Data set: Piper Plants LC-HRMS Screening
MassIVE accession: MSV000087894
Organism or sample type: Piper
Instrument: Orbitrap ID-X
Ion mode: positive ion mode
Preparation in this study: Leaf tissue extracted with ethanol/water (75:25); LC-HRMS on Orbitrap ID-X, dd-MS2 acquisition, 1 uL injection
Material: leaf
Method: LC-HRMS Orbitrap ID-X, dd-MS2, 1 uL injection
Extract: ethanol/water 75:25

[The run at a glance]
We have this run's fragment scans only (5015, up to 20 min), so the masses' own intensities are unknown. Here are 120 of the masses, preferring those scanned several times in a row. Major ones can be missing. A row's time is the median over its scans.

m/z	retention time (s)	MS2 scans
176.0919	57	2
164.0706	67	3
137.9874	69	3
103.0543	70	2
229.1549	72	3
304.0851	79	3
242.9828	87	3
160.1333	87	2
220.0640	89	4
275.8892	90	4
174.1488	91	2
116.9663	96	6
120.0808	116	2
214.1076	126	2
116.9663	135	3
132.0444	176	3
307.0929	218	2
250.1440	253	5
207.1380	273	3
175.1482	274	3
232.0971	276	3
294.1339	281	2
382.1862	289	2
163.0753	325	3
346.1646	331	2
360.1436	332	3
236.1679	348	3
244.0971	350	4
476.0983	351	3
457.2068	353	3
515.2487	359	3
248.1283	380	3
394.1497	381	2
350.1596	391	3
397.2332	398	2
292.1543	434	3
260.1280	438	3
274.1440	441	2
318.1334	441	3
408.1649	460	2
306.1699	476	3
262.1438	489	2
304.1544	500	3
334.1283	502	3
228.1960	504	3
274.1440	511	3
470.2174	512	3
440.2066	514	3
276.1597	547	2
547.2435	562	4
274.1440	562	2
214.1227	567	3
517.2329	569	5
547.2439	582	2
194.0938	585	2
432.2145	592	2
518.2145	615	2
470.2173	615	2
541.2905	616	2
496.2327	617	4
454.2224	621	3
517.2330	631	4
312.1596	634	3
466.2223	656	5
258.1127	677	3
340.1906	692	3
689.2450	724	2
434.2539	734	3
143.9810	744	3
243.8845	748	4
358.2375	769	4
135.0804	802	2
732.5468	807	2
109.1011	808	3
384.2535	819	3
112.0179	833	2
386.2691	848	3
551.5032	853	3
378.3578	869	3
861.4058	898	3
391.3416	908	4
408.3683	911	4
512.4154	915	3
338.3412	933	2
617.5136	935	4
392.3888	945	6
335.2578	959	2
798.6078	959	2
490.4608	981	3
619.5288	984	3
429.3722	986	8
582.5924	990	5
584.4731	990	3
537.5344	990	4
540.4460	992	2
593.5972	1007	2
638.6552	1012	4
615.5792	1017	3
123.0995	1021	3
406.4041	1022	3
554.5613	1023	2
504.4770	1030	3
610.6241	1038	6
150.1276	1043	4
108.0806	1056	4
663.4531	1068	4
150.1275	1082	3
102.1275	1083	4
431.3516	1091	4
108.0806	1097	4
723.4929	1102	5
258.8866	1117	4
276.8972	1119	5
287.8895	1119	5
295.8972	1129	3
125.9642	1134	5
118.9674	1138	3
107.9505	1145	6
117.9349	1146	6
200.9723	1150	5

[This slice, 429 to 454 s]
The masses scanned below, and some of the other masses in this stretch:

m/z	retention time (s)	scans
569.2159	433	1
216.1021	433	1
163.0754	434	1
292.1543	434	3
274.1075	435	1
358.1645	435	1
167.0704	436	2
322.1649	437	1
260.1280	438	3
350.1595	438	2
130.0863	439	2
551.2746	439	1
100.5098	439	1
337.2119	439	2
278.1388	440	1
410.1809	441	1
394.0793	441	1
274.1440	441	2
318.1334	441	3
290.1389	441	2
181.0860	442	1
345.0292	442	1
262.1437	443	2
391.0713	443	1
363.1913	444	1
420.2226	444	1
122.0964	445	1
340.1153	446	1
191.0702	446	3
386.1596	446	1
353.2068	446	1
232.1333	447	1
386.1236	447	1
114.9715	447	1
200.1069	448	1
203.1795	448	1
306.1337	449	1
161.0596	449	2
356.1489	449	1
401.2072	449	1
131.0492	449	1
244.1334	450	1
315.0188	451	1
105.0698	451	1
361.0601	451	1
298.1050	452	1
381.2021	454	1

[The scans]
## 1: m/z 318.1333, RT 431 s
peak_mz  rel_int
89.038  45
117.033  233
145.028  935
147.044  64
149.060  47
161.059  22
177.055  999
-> The ion is C17H20NO5+.
Annotated peaks:
- m/z 89.038 C7H5+
- m/z 117.033 C8H5O+
- m/z 145.028 C9H5O2+
- m/z 147.044 C9H7O2+
- m/z 149.060 C9H9O2+
- m/z 177.055 C10H9O3+

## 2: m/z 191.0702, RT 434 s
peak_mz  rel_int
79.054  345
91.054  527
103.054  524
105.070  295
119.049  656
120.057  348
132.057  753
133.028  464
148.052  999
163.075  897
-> The ion is C11H11O3+. Possibly formed in the source.
Annotated peaks:
- m/z 79.054 C6H7+
- m/z 91.054 C7H7+
- m/z 103.054 C8H7+ (loss of C3H4O3)
- m/z 105.070 C8H9+ (loss of C3H2O3)
- m/z 119.049 C8H7O+ (loss of C3H4O2)
- m/z 120.057 C8H8O+•
- m/z 132.057 C9H8O+•
- m/z 133.028 C8H5O2+ (loss of C3H6O)
- m/z 148.052 C9H8O2+•
- m/z 163.075 C10H11O2+ (loss of CO)

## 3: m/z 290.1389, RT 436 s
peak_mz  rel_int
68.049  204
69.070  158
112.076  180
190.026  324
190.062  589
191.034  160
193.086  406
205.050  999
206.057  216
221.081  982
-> C16H20NO4+; most likely C16H19NO4 as [M+H]+. No structure assigned. Class: Cinnamic acids and derivatives.
Annotated peaks:
- m/z 68.049 C4H6N+
- m/z 69.070 C5H9+
- m/z 112.076 C6H10NO+
- m/z 190.026 C10H6O4+•
- m/z 190.062 C11H10O3+•
- m/z 191.034 C10H7O4+ (loss of C6H13N)
- m/z 193.086 C11H13O3+ (loss of C5H7NO)
- m/z 205.050 C11H9O4+ (loss of C5H11N)
- m/z 206.057 C11H10O4+•
- m/z 221.081 C12H13O4+ (loss of C4H7N)

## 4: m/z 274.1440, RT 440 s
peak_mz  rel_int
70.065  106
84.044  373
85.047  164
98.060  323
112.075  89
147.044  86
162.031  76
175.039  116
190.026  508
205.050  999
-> Ion formula probably C16H20NO3+. Much of the strong signal is not assigned to this ion.

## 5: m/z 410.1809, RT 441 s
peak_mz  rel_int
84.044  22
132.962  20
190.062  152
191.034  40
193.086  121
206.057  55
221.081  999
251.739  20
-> Ranked ion formulas (unconfirmed): C20H28NO8+, score 0.79. Under C20H28NO8+: assigned ions: 221.081 C12H13O4+, 193.086 C11H13O3+. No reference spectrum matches.

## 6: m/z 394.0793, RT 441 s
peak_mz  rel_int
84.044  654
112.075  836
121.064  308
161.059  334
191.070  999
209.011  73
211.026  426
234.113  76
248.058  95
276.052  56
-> Fragments with one fitting formula: 121.064 C8H9O+, 112.075 C6H10NO+, 84.044 C4H6NO+. Ranked ion formulas (unconfirmed): C17H17ClN3O6+, score 0.09. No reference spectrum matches.

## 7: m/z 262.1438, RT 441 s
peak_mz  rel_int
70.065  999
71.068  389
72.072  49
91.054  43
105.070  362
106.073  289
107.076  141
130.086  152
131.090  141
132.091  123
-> C15H20NO3+; most likely C15H19NO3 as [M+H]+. No structure assigned.
Annotated peaks:
- m/z 70.065 C4H8N+
- m/z 91.054 C7H7+
- m/z 105.070 C8H9+
- m/z 130.086 C6H12NO2+

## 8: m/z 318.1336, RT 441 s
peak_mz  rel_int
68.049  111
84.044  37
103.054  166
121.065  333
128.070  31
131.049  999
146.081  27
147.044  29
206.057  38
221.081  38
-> C17H20NO5+; most likely C17H19NO5 as [M+H]+. No structure assigned.
Possible structures for C17H19NO5 [M+H]+ (probability):
- 0.43 CC(=O)OC1CN(C(=O)C=Cc2ccccc2)CC1OC(C)=O
- 0.12 COC(=O)C1CC(OC(C)=O)CN1C(=O)C=Cc1ccccc1
- 0.45 something else
Annotated peaks:
- m/z 68.049 C4H6N+
- m/z 103.054 C8H7+
- m/z 121.065 C8H9O+
- m/z 131.049 C9H7O+

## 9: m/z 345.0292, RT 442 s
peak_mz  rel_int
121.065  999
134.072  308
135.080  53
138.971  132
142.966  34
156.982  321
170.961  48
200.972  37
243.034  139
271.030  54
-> Fragments with one fitting formula: 135.080 C9H11O+, 121.065 C8H9O+. No formula scored well. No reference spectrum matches.

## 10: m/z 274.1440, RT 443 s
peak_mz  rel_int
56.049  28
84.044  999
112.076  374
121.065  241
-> The ion is C16H20NO3+.
Annotated peaks:
- m/z 84.044 C4H6NO+
- m/z 112.076 C6H10NO+
- m/z 121.065 C8H9O+

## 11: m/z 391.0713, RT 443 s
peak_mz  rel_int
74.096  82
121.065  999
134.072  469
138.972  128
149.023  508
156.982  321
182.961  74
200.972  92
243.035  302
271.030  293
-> Fragments with one fitting formula: 121.065 C8H9O+, 74.096 C4H12N+. Ranked ion formulas (unconfirmed): C16H15N4O6S+, score 0.12. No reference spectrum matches.

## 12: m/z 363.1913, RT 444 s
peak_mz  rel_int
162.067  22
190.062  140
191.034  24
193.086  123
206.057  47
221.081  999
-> Tentatively COc1cc(C=CC(=O)NCCCN2CCCC2=O)cc(OC)c1OC (C19H26N2O5, [M+H]+).
Possible structures for C19H26N2O5 [M+H]+ (probability):
- 0.68 COc1cc(C=CC(=O)NCCCN2CCCC2=O)cc(OC)c1OC
- 0.03 COc1cc(C=CC(=O)N2CCC(N(C)C)CC2=O)cc(OC)c1OC
- 0.29 something else
Annotated peaks:
- m/z 190.062 C11H10O3+•
- m/z 193.086 C11H13O3+
- m/z 221.081 C12H13O4+

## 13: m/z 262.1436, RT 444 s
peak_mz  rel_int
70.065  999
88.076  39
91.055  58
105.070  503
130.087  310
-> Tentatively methyl (2S)-1-(3-phenylpropanoyl)pyrrolidine-2-carboxylate, COC(=O)C1CCCN1C(=O)CCc1ccccc1 or a related isomer (C15H19NO3, [M+H]+).
Possible structures for C15H19NO3 [M+H]+ (probability):
- 0.37 methyl (2S)-1-(3-phenylpropanoyl)pyrrolidine-2-carboxylate, COC(=O)C1CCCN1C(=O)CCc1ccccc1
- 0.63 something else
Annotated peaks:
- m/z 70.065 C4H8N+
- m/z 91.055 C7H7+
- m/z 105.070 C8H9+
- m/z 130.087 C6H12NO2+

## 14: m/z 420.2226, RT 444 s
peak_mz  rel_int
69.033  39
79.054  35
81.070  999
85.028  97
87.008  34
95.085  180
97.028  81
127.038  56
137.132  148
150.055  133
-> C19H34NO9+; most likely C19H30O9 as [M+NH4]+. No structure assigned.
Possible structures for C19H30O9 [M+NH4]+ (probability):
- 0.44 C=CC(C)(CCC=C(C)C)OC1OC(COC(=O)CC(=O)O)C(O)C(O)C1O
- 0.33 CC(C)=CCCC(C)=CCOC1OC(COC(=O)CC(=O)O)C(O)C(O)C1O
- 0.23 something else
Annotated peaks:
- m/z 81.070 C6H9+
- m/z 85.028 C4H5O2+
- m/z 95.085 C7H11+
- m/z 97.028 C5H5O2+
- m/z 127.038 C6H7O3+
- m/z 137.132 C10H17+
- m/z 150.055 C8H8NO2+

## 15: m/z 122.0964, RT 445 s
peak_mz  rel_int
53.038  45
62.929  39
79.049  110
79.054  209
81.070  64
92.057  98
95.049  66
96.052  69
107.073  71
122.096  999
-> The ion is C8H12N+.
Annotated peaks:
- m/z 53.038 C4H5+ (loss of C4H7N)
- m/z 79.054 C6H7+ (loss of C2H5N)
- m/z 81.070 C6H9+ (loss of C2H3N)
- m/z 107.073 C7H9N+•
- m/z 122.096 C8H12N+ precursor

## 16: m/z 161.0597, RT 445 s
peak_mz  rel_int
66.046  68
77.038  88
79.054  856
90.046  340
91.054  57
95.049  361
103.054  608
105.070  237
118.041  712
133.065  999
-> The ion is C10H9O2+. Class: Cinnamic acids and derivatives. Possibly formed in the source.
Annotated peaks:
- m/z 77.038 C6H5+ (loss of C4H4O2)
- m/z 79.054 C6H7+ (loss of C4H2O2)
- m/z 90.046 C7H6+•
- m/z 91.054 C7H7+ (loss of C3H2O2)
- m/z 95.049 C6H7O+ (loss of C4H2O)
- m/z 103.054 C8H7+ (loss of C2H2O2)
- m/z 105.070 C8H9+ (loss of C2O2)
- m/z 118.041 C8H6O+•
- m/z 133.065 C9H9O+ (loss of CO)

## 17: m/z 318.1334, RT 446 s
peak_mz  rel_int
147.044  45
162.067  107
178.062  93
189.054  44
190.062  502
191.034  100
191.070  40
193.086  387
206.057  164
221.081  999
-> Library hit: Piperlongumine; C17H19NO5; [M+H]+; C(=CC(=O)N1CCC=CC1=O)c1cc(OC)c(OC)c(OC)c1.
Annotated peaks:
- m/z 147.044 C9H7O2+ coumaroyl acylium
- m/z 162.067 C10H10O2+•
- m/z 189.054 C11H9O3+
- m/z 190.062 C11H10O3+•
- m/z 191.034 C10H7O4+
- m/z 191.070 C11H11O3+
- m/z 193.086 C11H13O3+ from *C=Cc1cc(OC)c(OC)c(OC)c1
- m/z 206.057 C11H10O4+•
- m/z 221.081 C12H13O4+ from *C(=O)C=Cc1cc(OC)c(OC)c(OC)c1

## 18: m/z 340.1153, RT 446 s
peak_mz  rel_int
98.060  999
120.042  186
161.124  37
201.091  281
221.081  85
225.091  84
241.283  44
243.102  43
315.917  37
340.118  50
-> Comes out with scan 17, and together they fit one molecule, C17H19NO5, as [M+H]+ there and [M+Na]+ here. [M+Na]+ of C17H19NO5, probably Piperlongumine, COc1cc(C=CC(=O)N2CCC=CC2=O)cc(OC)c1OC. This ion alone may not settle the call.
Annotated peaks:
- m/z 98.060 C5H8NO+ from *N1CCC=CC1=O
- m/z 120.042 C5H7NNaO+
- m/z 201.091 C13H13O2+
- m/z 221.081 C12H13O4+ from *C(=O)C=Cc1cc(OC)c(OC)c(OC)c1
- m/z 225.091 C15H13O2+
- m/z 340.118 C17H19NNaO5+ precursor

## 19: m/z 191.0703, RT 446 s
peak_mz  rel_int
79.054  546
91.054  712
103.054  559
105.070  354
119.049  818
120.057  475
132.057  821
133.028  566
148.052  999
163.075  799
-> The ion is C11H11O3+.
Annotated peaks:
- m/z 79.054 C6H7+
- m/z 91.054 C7H7+
- m/z 103.054 C8H7+ (loss of C3H4O3)
- m/z 105.070 C8H9+ (loss of C3H2O3)
- m/z 119.049 C8H7O+ (loss of C3H4O2)
- m/z 120.057 C8H8O+•
- m/z 132.057 C9H8O+•
- m/z 133.028 C8H5O2+ (loss of C3H6O)
- m/z 148.052 C9H8O2+•
- m/z 163.075 C10H11O2+ (loss of CO)

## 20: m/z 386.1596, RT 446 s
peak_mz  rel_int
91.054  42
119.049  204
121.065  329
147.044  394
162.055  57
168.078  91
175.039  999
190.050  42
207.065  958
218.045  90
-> The ion is C21H24NO6+.
Annotated peaks:
- m/z 91.054 C7H7+
- m/z 119.049 C8H7O+
- m/z 121.065 C8H9O+
- m/z 147.044 C9H7O2+
- m/z 162.055 C9H8NO2+
- m/z 175.039 C10H7O3+
- m/z 190.050 C10H8NO3+
- m/z 207.065 C11H11O4+
- m/z 218.045 C11H8NO4+

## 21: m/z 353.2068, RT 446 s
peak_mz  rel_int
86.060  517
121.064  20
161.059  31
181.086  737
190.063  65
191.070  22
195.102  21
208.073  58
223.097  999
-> Ranked ion formulas (unconfirmed): C18H29N2O5+, score 0.84. The first would be C18H28N2O5 as [M+H]+. Under C18H29N2O5+: fragment formulas: 223.097 C12H15O4+, 181.086 C10H13O3+, 86.060 C4H8NO+. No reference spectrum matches.

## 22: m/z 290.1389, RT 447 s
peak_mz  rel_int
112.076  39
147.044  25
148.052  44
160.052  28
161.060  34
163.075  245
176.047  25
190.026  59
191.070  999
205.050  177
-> The ion is C16H20NO4+.
Annotated peaks:
- m/z 163.075 C10H11O2+
- m/z 191.070 C11H11O3+ (loss of C5H9NO)
- m/z 205.050 C11H9O4+ (loss of C5H11N)

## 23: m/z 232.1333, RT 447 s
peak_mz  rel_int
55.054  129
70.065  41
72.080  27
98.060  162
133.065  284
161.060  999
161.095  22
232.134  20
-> C14H18NO2+; most likely C14H17NO2 as [M+H]+. No structure assigned.
Annotated peaks:
- m/z 55.054 C4H7+
- m/z 70.065 C4H8N+
- m/z 98.060 C5H8NO+
- m/z 133.065 C9H9O+ (loss of C5H9NO)
- m/z 161.060 C10H9O2+ (loss of C4H9N)
- m/z 232.134 C14H18NO2+ precursor

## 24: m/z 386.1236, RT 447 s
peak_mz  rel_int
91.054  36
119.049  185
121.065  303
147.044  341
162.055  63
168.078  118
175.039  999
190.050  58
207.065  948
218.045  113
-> C20H20NO7+; most likely C20H19NO7 as [M+H]+. No structure assigned.
Annotated peaks:
- m/z 119.049 C8H7O+
- m/z 121.065 C8H9O+
- m/z 147.044 C9H7O2+
- m/z 162.055 C9H8NO2+
- m/z 168.078 C9H12O3+•
- m/z 175.039 C10H7O3+
- m/z 190.050 C10H8NO3+
- m/z 207.065 C11H11O4+
- m/z 218.045 C11H8NO4+

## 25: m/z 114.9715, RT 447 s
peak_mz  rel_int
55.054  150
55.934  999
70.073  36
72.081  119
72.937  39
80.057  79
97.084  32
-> Probably not a sample metabolite as such: iron adduct ion, FeC2H5NO+. This scan alone may not settle the call.

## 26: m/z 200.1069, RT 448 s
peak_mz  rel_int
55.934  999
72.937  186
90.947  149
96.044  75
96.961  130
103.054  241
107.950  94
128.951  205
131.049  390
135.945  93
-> The ion is C13H14NO+. Much of the strong signal is not assigned to this ion.

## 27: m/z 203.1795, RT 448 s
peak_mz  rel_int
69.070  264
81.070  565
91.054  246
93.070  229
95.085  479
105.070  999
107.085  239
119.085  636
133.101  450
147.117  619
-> The ion is C15H23+.
Annotated peaks:
- m/z 69.070 C5H9+
- m/z 81.070 C6H9+
- m/z 91.054 C7H7+
- m/z 93.070 C7H9+
- m/z 95.085 C7H11+
- m/z 105.070 C8H9+ (loss of C7H14)
- m/z 107.085 C8H11+ (loss of C7H12)
- m/z 119.085 C9H11+ (loss of C6H12)
- m/z 133.101 C10H13+ (loss of C5H10)
- m/z 147.117 C11H15+ (loss of C4H8)

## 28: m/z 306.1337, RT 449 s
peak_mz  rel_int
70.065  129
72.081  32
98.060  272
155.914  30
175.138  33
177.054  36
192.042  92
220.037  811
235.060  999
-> The ion is C16H20NO5+.
Annotated peaks:
- m/z 70.065 C4H8N+
- m/z 98.060 C5H8NO+
- m/z 220.037 C11H8O5+•
- m/z 235.060 C12H11O5+ (loss of C4H9N)

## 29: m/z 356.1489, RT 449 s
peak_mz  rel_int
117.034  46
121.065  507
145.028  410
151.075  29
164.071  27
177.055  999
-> The ion is C20H22NO5+. Class: Cinnamic acids and derivatives.
Annotated peaks:
- m/z 117.034 C8H5O+
- m/z 121.065 C8H9O+
- m/z 145.028 C9H5O2+
- m/z 177.055 C10H9O3+

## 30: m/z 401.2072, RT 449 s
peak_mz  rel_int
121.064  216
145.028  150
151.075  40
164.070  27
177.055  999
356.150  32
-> Ion formula probably C22H29N2O5+.
Annotated peaks:
- m/z 121.064 C8H9O+
- m/z 145.028 C9H5O2+
- m/z 177.055 C10H9O3+

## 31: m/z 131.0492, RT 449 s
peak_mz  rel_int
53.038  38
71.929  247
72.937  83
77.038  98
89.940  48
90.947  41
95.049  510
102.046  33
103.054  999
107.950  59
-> The ion is C9H7O+.
Annotated peaks:
- m/z 77.038 C6H5+ (loss of C3H2O)
- m/z 103.054 C8H7+ (loss of CO)

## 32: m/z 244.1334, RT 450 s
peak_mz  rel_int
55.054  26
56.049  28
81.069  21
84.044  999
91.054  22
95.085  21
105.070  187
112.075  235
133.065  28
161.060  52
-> The ion is C15H18NO2+.
Annotated peaks:
- m/z 84.044 C4H6NO+
- m/z 105.070 C8H9+
- m/z 112.075 C6H10NO+
- m/z 161.060 C10H9O2+ (loss of C5H9N)

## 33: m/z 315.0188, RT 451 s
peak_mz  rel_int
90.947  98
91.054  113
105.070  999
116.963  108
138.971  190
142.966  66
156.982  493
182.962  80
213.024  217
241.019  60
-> Likely inorganic or metal-containing ion.

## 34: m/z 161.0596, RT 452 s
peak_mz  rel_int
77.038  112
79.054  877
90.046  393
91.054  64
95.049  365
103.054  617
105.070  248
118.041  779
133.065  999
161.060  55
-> The ion is C10H9O2+.
Annotated peaks:
- m/z 77.038 C6H5+ (loss of C4H4O2)
- m/z 79.054 C6H7+ (loss of C4H2O2)
- m/z 90.046 C7H6+•
- m/z 91.054 C7H7+ (loss of C3H2O2)
- m/z 95.049 C6H7O+ (loss of C4H2O)
- m/z 103.054 C8H7+ (loss of C2H2O2)
- m/z 105.070 C8H9+ (loss of C2O2)
- m/z 118.041 C8H6O+•
- m/z 133.065 C9H9O+ (loss of CO)
- m/z 161.060 C10H9O2+ precursor

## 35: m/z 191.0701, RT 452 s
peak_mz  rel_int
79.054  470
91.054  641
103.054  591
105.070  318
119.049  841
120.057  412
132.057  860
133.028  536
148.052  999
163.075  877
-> The ion is C11H11O3+.
Annotated peaks:
- m/z 79.054 C6H7+
- m/z 91.054 C7H7+
- m/z 103.054 C8H7+ (loss of C3H4O3)
- m/z 105.070 C8H9+ (loss of C3H2O3)
- m/z 119.049 C8H7O+ (loss of C3H4O2)
- m/z 120.057 C8H8O+•
- m/z 132.057 C9H8O+•
- m/z 133.028 C8H5O2+ (loss of C3H6O)
- m/z 148.052 C9H8O2+•
- m/z 163.075 C10H11O2+ (loss of CO)

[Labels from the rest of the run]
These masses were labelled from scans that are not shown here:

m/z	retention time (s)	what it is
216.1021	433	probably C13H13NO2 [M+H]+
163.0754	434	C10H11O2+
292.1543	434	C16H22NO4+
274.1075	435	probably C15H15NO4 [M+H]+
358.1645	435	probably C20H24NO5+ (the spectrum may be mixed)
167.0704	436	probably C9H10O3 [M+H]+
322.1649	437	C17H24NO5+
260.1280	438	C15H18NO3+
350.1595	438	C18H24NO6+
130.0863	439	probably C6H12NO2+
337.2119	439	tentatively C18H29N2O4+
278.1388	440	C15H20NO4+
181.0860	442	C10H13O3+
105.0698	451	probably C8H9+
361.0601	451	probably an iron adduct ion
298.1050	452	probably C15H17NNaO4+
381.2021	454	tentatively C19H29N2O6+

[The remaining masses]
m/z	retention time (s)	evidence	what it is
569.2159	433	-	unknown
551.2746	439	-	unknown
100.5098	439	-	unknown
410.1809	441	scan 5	unknown
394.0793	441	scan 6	unknown
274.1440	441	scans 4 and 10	tentatively C16H20NO3+ (the spectrum may be mixed)
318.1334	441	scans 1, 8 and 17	putatively Piperlongumine, C17H19NO5 [M+H]+
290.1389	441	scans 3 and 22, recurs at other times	probably C16H19NO4 [M+H]+ (perhaps background, or a peak's tail)
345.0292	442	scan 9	unknown
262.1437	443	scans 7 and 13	tentatively methyl (2S)-1-(3-phenylpropanoyl)pyrrolidine-2-carboxylate or an isomer, C15H19NO3 [M+H]+
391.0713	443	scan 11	unknown
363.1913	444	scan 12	tentatively COc1cc(C=CC(=O)NCCCN2CCCC2=O)cc(OC)c1OC, C19H26N2O5 [M+H]+
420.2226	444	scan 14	probably C19H30O9 [M+NH4]+
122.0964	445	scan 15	C8H12N+
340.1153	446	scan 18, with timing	probably [M+Na]+ of the molecule that gives 318.1334 (putatively Piperlongumine)
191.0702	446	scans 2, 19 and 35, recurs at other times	C11H11O3+ (perhaps background, or a peak's tail)
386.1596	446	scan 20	C21H24NO6+
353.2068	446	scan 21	unknown
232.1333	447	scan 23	probably C14H17NO2 [M+H]+
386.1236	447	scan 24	probably C20H19NO7 [M+H]+
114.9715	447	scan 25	probably an iron adduct ion
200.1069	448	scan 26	probably C13H14NO+ (the spectrum may be mixed)
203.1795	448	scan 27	C15H23+
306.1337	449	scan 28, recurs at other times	C16H20NO5+ (perhaps background, or a peak's tail)
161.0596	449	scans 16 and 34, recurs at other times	C10H9O2+ (perhaps background, or a peak's tail)
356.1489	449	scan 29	C20H22NO5+
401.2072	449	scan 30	tentatively C22H29N2O5+
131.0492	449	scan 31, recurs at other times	C9H7O+ (perhaps background, or a peak's tail)
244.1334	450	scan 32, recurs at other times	C15H18NO2+ (perhaps background, or a peak's tail)
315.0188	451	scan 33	probably an inorganic or metal-containing ion

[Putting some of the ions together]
- At 441 s, 2 masses probably come from one molecule, putatively Piperlongumine (C17H19NO5): 318.1334 [M+H]+ and 340.1153 [M+Na]+.